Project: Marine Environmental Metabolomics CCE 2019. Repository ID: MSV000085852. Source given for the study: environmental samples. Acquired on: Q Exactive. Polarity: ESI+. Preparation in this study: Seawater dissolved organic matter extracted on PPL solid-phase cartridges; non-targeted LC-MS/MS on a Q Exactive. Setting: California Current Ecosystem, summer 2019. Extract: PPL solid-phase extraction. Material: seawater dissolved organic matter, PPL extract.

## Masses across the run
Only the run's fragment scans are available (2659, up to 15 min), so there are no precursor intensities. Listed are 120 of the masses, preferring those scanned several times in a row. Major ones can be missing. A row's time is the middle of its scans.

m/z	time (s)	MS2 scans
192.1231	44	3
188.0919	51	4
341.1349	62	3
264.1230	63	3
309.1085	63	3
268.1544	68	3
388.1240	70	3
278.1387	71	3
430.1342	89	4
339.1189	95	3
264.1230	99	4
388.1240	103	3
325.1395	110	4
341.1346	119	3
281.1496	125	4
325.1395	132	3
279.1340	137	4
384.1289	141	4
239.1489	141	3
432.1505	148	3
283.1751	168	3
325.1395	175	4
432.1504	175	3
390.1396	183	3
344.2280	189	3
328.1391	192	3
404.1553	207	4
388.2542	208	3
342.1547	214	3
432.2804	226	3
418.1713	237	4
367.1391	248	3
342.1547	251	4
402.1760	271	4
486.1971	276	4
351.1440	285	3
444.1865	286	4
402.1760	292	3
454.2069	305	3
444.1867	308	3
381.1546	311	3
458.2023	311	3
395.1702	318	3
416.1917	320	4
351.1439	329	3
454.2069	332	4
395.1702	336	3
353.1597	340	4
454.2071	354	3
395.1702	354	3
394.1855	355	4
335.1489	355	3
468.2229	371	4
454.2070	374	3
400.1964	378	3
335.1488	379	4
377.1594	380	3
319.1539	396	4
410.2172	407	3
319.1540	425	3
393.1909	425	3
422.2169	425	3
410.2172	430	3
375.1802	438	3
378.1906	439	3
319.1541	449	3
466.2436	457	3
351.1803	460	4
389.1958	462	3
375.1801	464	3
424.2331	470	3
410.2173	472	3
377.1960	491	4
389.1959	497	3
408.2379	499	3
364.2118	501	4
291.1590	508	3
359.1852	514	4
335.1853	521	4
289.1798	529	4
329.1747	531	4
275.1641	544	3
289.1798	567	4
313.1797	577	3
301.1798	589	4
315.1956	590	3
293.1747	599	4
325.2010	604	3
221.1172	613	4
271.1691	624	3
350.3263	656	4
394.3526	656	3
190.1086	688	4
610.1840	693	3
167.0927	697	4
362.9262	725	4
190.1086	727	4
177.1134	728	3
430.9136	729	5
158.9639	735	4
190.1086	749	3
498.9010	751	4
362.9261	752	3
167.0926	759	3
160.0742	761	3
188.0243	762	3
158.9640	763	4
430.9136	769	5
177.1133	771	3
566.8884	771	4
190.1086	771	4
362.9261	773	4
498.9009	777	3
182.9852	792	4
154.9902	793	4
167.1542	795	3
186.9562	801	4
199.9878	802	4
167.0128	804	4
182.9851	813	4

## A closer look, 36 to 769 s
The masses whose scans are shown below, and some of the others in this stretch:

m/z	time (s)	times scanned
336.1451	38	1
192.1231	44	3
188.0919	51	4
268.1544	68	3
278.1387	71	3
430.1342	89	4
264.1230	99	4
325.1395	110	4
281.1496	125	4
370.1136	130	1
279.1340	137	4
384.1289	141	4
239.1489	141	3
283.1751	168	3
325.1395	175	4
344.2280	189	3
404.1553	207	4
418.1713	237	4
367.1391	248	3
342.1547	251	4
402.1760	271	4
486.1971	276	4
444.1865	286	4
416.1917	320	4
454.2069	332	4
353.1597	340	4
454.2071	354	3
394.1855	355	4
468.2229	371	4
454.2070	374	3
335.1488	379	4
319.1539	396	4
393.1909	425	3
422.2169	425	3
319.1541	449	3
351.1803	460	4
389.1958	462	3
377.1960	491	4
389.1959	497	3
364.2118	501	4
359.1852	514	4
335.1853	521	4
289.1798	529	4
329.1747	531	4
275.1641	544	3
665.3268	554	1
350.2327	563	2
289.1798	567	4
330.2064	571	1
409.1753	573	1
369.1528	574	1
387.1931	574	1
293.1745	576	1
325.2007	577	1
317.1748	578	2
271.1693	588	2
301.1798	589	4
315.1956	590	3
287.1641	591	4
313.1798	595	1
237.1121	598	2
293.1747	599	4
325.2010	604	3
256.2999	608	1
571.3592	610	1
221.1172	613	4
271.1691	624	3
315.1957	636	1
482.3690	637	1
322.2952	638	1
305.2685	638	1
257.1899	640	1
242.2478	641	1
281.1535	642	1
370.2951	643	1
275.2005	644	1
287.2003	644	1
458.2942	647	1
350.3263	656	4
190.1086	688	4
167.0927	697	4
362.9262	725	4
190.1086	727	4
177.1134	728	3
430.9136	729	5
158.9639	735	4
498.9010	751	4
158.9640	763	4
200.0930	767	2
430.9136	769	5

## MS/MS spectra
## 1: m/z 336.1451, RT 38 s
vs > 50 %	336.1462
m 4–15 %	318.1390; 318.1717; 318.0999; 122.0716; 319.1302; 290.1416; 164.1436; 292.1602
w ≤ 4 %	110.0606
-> Likely metal adduct ion. (p = 0.53)

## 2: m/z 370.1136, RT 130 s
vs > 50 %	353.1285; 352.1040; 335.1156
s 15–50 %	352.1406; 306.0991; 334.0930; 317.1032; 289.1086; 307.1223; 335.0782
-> Ion formula probably C16H20NO9+. (p = 0.52).
Annotated peaks:
- 306.0991 C15H16NO6+ loss of CH2O2 + H2O
- 334.0930 C16H16NO7+ loss of 2 H2O
- 335.0782 C16H15O8+ loss of H2O + NH3
- 352.1040 C16H18NO8+ loss of H2O

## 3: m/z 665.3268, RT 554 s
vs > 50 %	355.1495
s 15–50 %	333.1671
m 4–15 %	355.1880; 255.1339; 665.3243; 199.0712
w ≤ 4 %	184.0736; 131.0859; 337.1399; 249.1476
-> No confident formula. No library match.

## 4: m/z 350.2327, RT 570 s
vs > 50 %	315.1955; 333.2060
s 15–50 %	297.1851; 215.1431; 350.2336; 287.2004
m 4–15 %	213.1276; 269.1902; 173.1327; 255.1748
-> Ion C20H32NO4+, likely [M+NH4]+ of C20H28O4; structure open.

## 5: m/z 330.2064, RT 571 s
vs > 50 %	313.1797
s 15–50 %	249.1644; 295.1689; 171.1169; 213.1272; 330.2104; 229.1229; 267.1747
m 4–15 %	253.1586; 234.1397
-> Ion C20H28NO3+, likely [M+NH4]+ of C20H24O3; structure open.

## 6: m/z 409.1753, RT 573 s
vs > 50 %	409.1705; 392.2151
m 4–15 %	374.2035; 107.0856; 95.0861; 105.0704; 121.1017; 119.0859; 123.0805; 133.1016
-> Low-mass fragments fit 133.1016 C10H13+, 123.0805 C8H11O+, 121.1017 C9H13+, 119.0859 C9H11+, 107.0856 C8H11+, 105.0704 C8H9+, 95.0861 C7H11+. No confident formula. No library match.

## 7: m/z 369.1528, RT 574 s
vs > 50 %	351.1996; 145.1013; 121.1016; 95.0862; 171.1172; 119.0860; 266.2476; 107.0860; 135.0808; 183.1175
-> Ion C16H26NaO8+, likely [M+Na]+ of C16H26O8; structure open. A better scan would help confirm this. (p = 0.84).
Annotated peaks:
- 95.0862 C7H11+
- 107.0860 C8H11+
- 119.0860 C9H11+
- 121.1016 C9H13+
- 135.0808 C9H11O+
- 171.1172 C13H15+
- 183.1175 C14H15+

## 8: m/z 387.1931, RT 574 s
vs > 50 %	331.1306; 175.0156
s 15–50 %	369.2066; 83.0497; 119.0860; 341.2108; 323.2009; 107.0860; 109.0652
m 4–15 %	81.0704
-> Ion formula probably C21H32KO4+. (p = 0.67).
Annotated peaks:
- 81.0704 C6H9+
- 83.0497 C5H7O+
- 107.0860 C8H11+
- 109.0652 C7H9O+
- 119.0860 C9H11+
- 175.0156 C8H8KO2+

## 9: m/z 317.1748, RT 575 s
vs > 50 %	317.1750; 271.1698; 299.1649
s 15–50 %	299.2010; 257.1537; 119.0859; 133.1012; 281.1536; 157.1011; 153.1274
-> Ion C19H25O4+, likely [M+H]+ of C19H24O4; structure open. (p = 0.72).
Annotated peaks:
- 119.0859 C9H11+
- 133.1012 C10H13+
- 153.1274 C10H17O+
- 257.1537 C17H21O2+ loss of C2H4O2
- 271.1698 C18H23O2+ loss of CH2O2
- 299.1649 C19H23O3+ loss of H2O
- 317.1750 precursor

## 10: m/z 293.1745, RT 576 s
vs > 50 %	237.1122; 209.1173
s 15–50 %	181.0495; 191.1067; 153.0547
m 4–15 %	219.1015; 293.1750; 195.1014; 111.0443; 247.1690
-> Ion C17H25O4+, likely [M+H]+ of C17H24O4; structure open. (p = 0.81).
Annotated peaks:
- 111.0443 C6H7O2+
- 153.0547 C8H9O3+
- 181.0495 C9H9O4+
- 191.1067 C12H15O2+
- 195.1014 C11H15O3+ loss of C6H10O
- 209.1173 C12H17O3+ loss of C5H8O
- 219.1015 C13H15O3+ loss of C4H10O
- 237.1122 C13H17O4+ loss of C4H8
- 293.1750 precursor

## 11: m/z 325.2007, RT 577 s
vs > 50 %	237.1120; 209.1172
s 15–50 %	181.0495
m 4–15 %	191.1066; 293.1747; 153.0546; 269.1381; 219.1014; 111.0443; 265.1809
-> Ion C18H29O5+, likely [M+H]+ of C18H28O5; structure open.

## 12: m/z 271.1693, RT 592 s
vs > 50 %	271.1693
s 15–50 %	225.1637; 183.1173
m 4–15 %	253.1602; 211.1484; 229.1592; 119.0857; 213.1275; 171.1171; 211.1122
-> Ion formula C18H23O2+; adduct and structure open. (p = 1.00).
Annotated peaks:
- 119.0857 C9H11+
- 171.1171 C13H15+
- 183.1173 C14H15+ loss of C4H8O2
- 211.1122 C15H15O+ loss of C3H8O
- 211.1484 C16H19+ loss of C2H4O2
- 213.1275 C15H17O+ loss of C3H6O
- 225.1637 C17H21+ loss of CH2O2
- 229.1592 C16H21O+ loss of C2H2O
- 253.1602 C18H21O+ loss of H2O
- 271.1693 precursor

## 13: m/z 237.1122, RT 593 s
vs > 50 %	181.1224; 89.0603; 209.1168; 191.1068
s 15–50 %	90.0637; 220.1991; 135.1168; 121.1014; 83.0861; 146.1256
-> Ion C13H17O4+, likely [M+H]+ of C13H16O4; structure open. (p = 0.91).
Annotated peaks:
- 83.0861 C6H11+
- 89.0603 C4H9O2+
- 121.1014 C9H13+
- 135.1168 C10H15+
- 181.1224 C11H17O2+ loss of C2O2
- 191.1068 C12H15O2+ loss of CH2O2

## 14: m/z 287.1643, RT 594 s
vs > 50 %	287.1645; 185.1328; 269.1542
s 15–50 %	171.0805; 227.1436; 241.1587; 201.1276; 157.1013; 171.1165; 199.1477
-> Ion formula C18H23O3+; adduct and structure open. (p = 1.00).
Annotated peaks:
- 171.0805 C12H11O+
- 171.1165 C13H15+
- 185.1328 C14H17+
- 201.1276 C14H17O+ loss of C4H6O2
- 227.1436 C16H19O+ loss of C2H4O2
- 241.1587 C17H21O+ loss of CH2O2
- 269.1542 C18H21O2+ loss of H2O
- 287.1645 precursor

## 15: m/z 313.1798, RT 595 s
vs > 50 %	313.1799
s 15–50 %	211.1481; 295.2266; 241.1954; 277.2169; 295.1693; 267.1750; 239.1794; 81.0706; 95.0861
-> Ion formula C20H25O3+; adduct and structure open. (p = 0.99).
Annotated peaks:
- 81.0706 C6H9+
- 95.0861 C7H11+
- 211.1481 C16H19+
- 239.1794 C18H23+ loss of C2H2O3
- 241.1954 C18H25+ loss of C2O3
- 267.1750 C19H23O+ loss of CH2O2
- 313.1799 precursor

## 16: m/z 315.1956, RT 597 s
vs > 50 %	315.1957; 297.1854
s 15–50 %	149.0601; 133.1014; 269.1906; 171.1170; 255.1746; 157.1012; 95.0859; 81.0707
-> Ion formula C20H27O3+; adduct and structure open. (p = 1.00).
Annotated peaks:
- 81.0707 C6H9+
- 95.0859 C7H11+
- 133.1014 C10H13+
- 149.0601 C9H9O2+
- 171.1170 C13H15+
- 255.1746 C18H23O+ loss of C2H4O2
- 269.1906 C19H25O+ loss of CH2O2
- 297.1854 C20H25O2+ loss of H2O
- 315.1957 precursor

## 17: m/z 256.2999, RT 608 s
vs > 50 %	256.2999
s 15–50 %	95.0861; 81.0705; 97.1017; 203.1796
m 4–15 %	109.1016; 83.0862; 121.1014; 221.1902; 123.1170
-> Ion formula probably C17H38N+. The call may need more than this one scan.

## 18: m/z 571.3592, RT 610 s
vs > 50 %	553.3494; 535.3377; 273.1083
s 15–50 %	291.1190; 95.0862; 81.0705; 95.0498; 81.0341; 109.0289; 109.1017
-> Ion formula probably C30H53NO7P+. The selected precursor is its M+1 isotope peak.

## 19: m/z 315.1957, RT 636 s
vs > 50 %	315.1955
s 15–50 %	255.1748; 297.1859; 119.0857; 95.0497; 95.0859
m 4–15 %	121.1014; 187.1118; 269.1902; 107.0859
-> Ion formula C20H27O3+; adduct and structure open. (p = 1.00).
Annotated peaks:
- 95.0497 C6H7O+
- 95.0859 C7H11+
- 107.0859 C8H11+
- 119.0857 C9H11+
- 121.1014 C9H13+
- 187.1118 C13H15O+
- 255.1748 C18H23O+ loss of C2H4O2
- 269.1902 C19H25O+ loss of CH2O2
- 297.1859 C20H25O2+ loss of H2O
- 315.1955 precursor

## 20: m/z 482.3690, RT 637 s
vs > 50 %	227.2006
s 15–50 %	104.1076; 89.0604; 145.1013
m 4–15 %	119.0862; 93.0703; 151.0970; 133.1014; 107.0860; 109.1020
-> Ion formula C24H52NO8+; adduct and structure open. (p = 0.97).
Annotated peaks:
- 89.0604 C4H9O2+
- 93.0703 C7H9+
- 107.0860 C8H11+
- 109.1020 C8H13+
- 119.0862 C9H11+
- 133.1014 C10H13+
- 151.0970 C6H15O4+
- 227.2006 C14H27O2+

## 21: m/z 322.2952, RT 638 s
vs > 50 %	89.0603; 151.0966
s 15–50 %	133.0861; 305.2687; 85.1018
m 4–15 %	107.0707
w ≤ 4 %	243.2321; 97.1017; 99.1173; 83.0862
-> Tentatively 2-[2-(2-undecoxyethoxy)ethoxy]ethanol, CCCCCCCCCCCOCCOCCOCCO or a related isomer (C17H36O4, [M+NH4]+). (p = 0.69). Likely class: Organooxygen compounds.
Annotated peaks:
- 85.1018 C6H13+
- 107.0707 C4H11O3+
- 151.0966 C6H15O4+
- 305.2687 C17H37O4+ loss of NH3

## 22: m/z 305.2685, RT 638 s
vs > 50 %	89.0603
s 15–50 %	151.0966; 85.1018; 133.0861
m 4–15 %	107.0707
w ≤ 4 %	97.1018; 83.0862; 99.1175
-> Appears at about the same time as scan 21, and the two masses fit one molecule, C17H36O4, as [M+NH4]+ there and [M+H]+ here. So this ion is probably C17H37O4+.
Annotated peaks:
- 85.1018 C6H13+
- 107.0707 C4H11O3+
- 151.0966 C6H15O4+

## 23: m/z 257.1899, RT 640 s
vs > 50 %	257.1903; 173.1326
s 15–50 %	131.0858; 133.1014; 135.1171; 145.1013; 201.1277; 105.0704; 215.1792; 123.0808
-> Ion formula C18H25O+; adduct and structure open. (p = 1.00).
Annotated peaks:
- 105.0704 C8H9+
- 123.0808 C8H11O+
- 131.0858 C10H11+
- 133.1014 C10H13+
- 135.1171 C10H15+
- 173.1326 C13H17+ loss of C5H8O
- 201.1277 C14H17O+ loss of C4H8
- 257.1903 precursor

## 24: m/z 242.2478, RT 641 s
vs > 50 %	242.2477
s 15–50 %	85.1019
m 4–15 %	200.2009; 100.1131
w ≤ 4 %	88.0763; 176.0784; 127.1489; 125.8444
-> Ion formula C15H32NO+; adduct and structure open. (p = 0.97).
Annotated peaks:
- 85.1019 C6H13+
- 88.0763 C4H10NO+
- 100.1131 C6H14N+
- 127.1489 C9H19+
- 200.2009 C12H26NO+ loss of C3H6
- 242.2477 precursor

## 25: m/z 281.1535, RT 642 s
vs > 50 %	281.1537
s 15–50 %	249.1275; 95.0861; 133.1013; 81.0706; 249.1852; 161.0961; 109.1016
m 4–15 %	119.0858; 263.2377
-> Ion formula C19H21O2+; adduct and structure open. (p = 0.99).
Annotated peaks:
- 81.0706 C6H9+
- 95.0861 C7H11+
- 109.1016 C8H13+
- 119.0858 C9H11+
- 133.1013 C10H13+
- 161.0961 C11H13O+
- 249.1275 C18H17O+ loss of CH4O
- 281.1537 precursor

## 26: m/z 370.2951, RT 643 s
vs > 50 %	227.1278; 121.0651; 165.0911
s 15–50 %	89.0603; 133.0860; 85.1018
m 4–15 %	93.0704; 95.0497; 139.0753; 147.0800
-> Ion C21H40NO4+, likely [M+NH4]+ of C21H36O4; structure open. (p = 0.99). Likely class: Phenol ethers.
Annotated peaks:
- 85.1018 C6H13+
- 93.0704 C7H9+
- 95.0497 C6H7O+
- 121.0651 C8H9O+
- 139.0753 C8H11O2+
- 147.0800 C10H11O+
- 165.0911 C10H13O2+
- 227.1278 C12H19O4+
Candidates for C21H36O4 [M+NH4]+, with the chance of each:
- CCCCCCC(C)(C)c1ccc(OCCOCCOCCO)cc1: 0.29
- not listed: 0.71

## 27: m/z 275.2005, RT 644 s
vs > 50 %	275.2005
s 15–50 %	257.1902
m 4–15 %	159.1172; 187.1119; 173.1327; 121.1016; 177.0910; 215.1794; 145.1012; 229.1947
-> Ion formula C18H27O2+; adduct and structure open. (p = 1.00).
Annotated peaks:
- 121.1016 C9H13+
- 159.1172 C12H15+
- 173.1327 C13H17+
- 177.0910 C11H13O2+ loss of C7H14
- 187.1119 C13H15O+ loss of C5H12O
- 215.1794 C16H23+ loss of C2H4O2
- 257.1902 C18H25O+ loss of H2O
- 275.2005 precursor

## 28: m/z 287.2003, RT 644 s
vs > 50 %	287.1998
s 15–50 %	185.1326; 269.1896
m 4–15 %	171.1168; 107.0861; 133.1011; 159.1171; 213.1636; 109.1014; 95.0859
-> Losses from the precursor: H2O to 269.1896. Low-mass fragments fit 159.1171 C12H15+, 133.1011 C10H13+, 109.1014 C8H13+, 107.0861 C8H11+, 95.0859 C7H11+. No confident formula. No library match.

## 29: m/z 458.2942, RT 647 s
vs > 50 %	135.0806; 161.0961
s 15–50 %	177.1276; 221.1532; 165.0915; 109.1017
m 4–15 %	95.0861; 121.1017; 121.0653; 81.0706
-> Low-mass fragments fit 135.0806 C9H11O+, 121.1017 C9H13+, 121.0653 C8H9O+, 109.1017 C8H13+, 95.0861 C7H11+, 81.0706 C6H9+. No confident formula. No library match.

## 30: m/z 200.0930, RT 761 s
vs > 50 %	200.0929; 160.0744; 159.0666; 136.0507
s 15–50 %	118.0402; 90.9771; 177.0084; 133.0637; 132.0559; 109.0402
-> Ion formula C10H10N5+; adduct and structure open. A better scan would help confirm this. (p = 0.93).
Annotated peaks:
- 118.0402 C6H4N3+ loss of C4H6N2
- 132.0559 C7H6N3+ loss of C3H4N2
- 133.0637 C7H7N3+•
- 159.0666 C8H7N4+ loss of C2H3N
- 160.0744 C8H8N4+•
- 200.0929 precursor

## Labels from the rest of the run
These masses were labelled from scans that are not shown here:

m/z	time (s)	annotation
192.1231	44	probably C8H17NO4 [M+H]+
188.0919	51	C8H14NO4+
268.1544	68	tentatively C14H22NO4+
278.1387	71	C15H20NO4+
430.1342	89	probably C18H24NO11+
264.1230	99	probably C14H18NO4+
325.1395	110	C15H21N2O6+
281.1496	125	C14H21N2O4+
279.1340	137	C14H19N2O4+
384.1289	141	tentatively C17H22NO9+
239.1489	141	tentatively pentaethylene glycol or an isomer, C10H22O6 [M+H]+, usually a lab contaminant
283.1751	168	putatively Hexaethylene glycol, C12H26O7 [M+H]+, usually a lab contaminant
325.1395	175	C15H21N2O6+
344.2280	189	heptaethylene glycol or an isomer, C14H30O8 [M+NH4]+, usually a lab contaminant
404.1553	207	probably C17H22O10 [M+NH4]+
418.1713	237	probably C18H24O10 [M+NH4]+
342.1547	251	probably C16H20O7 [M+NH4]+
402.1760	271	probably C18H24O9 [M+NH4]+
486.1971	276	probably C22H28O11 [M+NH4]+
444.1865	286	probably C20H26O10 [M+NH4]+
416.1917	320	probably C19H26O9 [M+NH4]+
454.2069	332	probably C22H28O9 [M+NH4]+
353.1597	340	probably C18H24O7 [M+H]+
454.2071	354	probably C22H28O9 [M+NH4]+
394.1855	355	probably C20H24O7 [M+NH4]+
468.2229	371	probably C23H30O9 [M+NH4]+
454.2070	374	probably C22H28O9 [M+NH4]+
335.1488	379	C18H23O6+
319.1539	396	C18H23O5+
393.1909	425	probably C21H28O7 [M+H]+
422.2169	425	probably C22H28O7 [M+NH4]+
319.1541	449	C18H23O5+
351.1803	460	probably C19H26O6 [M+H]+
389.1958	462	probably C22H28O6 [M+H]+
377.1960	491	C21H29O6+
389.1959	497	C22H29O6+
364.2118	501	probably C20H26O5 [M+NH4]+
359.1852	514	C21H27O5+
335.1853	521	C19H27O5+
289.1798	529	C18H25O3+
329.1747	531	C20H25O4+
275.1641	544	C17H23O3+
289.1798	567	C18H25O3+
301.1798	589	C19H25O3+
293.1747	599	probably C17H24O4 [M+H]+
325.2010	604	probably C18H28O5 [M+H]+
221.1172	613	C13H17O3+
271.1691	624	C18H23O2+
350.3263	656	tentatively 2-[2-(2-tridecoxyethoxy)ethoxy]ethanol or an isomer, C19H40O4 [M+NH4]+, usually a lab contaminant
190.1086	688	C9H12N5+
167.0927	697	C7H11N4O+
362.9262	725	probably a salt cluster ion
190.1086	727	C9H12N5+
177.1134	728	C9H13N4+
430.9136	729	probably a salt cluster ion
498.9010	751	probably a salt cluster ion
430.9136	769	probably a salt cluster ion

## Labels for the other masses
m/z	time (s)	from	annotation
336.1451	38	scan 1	probably a metal adduct ion
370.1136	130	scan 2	tentatively C16H20NO9+
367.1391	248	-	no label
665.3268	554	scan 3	no label
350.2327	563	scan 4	probably C20H28O4 [M+NH4]+
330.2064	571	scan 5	probably C20H24O3 [M+NH4]+
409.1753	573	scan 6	no label
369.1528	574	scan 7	probably C16H26O8 [M+Na]+
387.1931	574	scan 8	tentatively C21H32KO4+
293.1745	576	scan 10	probably C17H24O4 [M+H]+
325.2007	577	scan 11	probably C18H28O5 [M+H]+
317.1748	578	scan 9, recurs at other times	probably C19H24O4 [M+H]+ (perhaps background, or a peak's tail)
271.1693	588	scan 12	C18H23O2+
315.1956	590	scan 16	C20H27O3+
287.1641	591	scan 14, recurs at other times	C18H23O3+ (perhaps background, or a peak's tail)
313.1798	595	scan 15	C20H25O3+
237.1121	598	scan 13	probably C13H16O4 [M+H]+
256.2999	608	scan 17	tentatively C17H38N+
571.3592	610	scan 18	perhaps an isotope peak of C30H53NO7P+
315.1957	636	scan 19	C20H27O3+
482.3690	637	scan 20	C24H52NO8+
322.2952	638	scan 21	tentatively 2-[2-(2-undecoxyethoxy)ethoxy]ethanol or an isomer, C17H36O4 [M+NH4]+, usually a lab contaminant
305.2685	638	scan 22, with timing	probably [M+H]+ of the molecule that gives 322.2952 (tentatively 2-[2-(2-undecoxyethoxy)ethoxy]ethanol or an isomer), usually a lab contaminant
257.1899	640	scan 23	C18H25O+
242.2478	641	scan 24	C15H32NO+
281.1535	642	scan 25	C19H21O2+
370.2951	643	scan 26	probably C21H36O4 [M+NH4]+
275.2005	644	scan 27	C18H27O2+
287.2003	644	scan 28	no label
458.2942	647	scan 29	no label
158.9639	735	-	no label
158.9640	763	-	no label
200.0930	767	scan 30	probably C10H10N5+

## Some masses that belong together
- At 638 s, 2 masses probably come from one molecule, tentatively 2-[2-(2-undecoxyethoxy)ethoxy]ethanol or an isomer (C17H36O4), usually a lab contaminant: 322.2952 [M+NH4]+ and 305.2685 [M+H]+.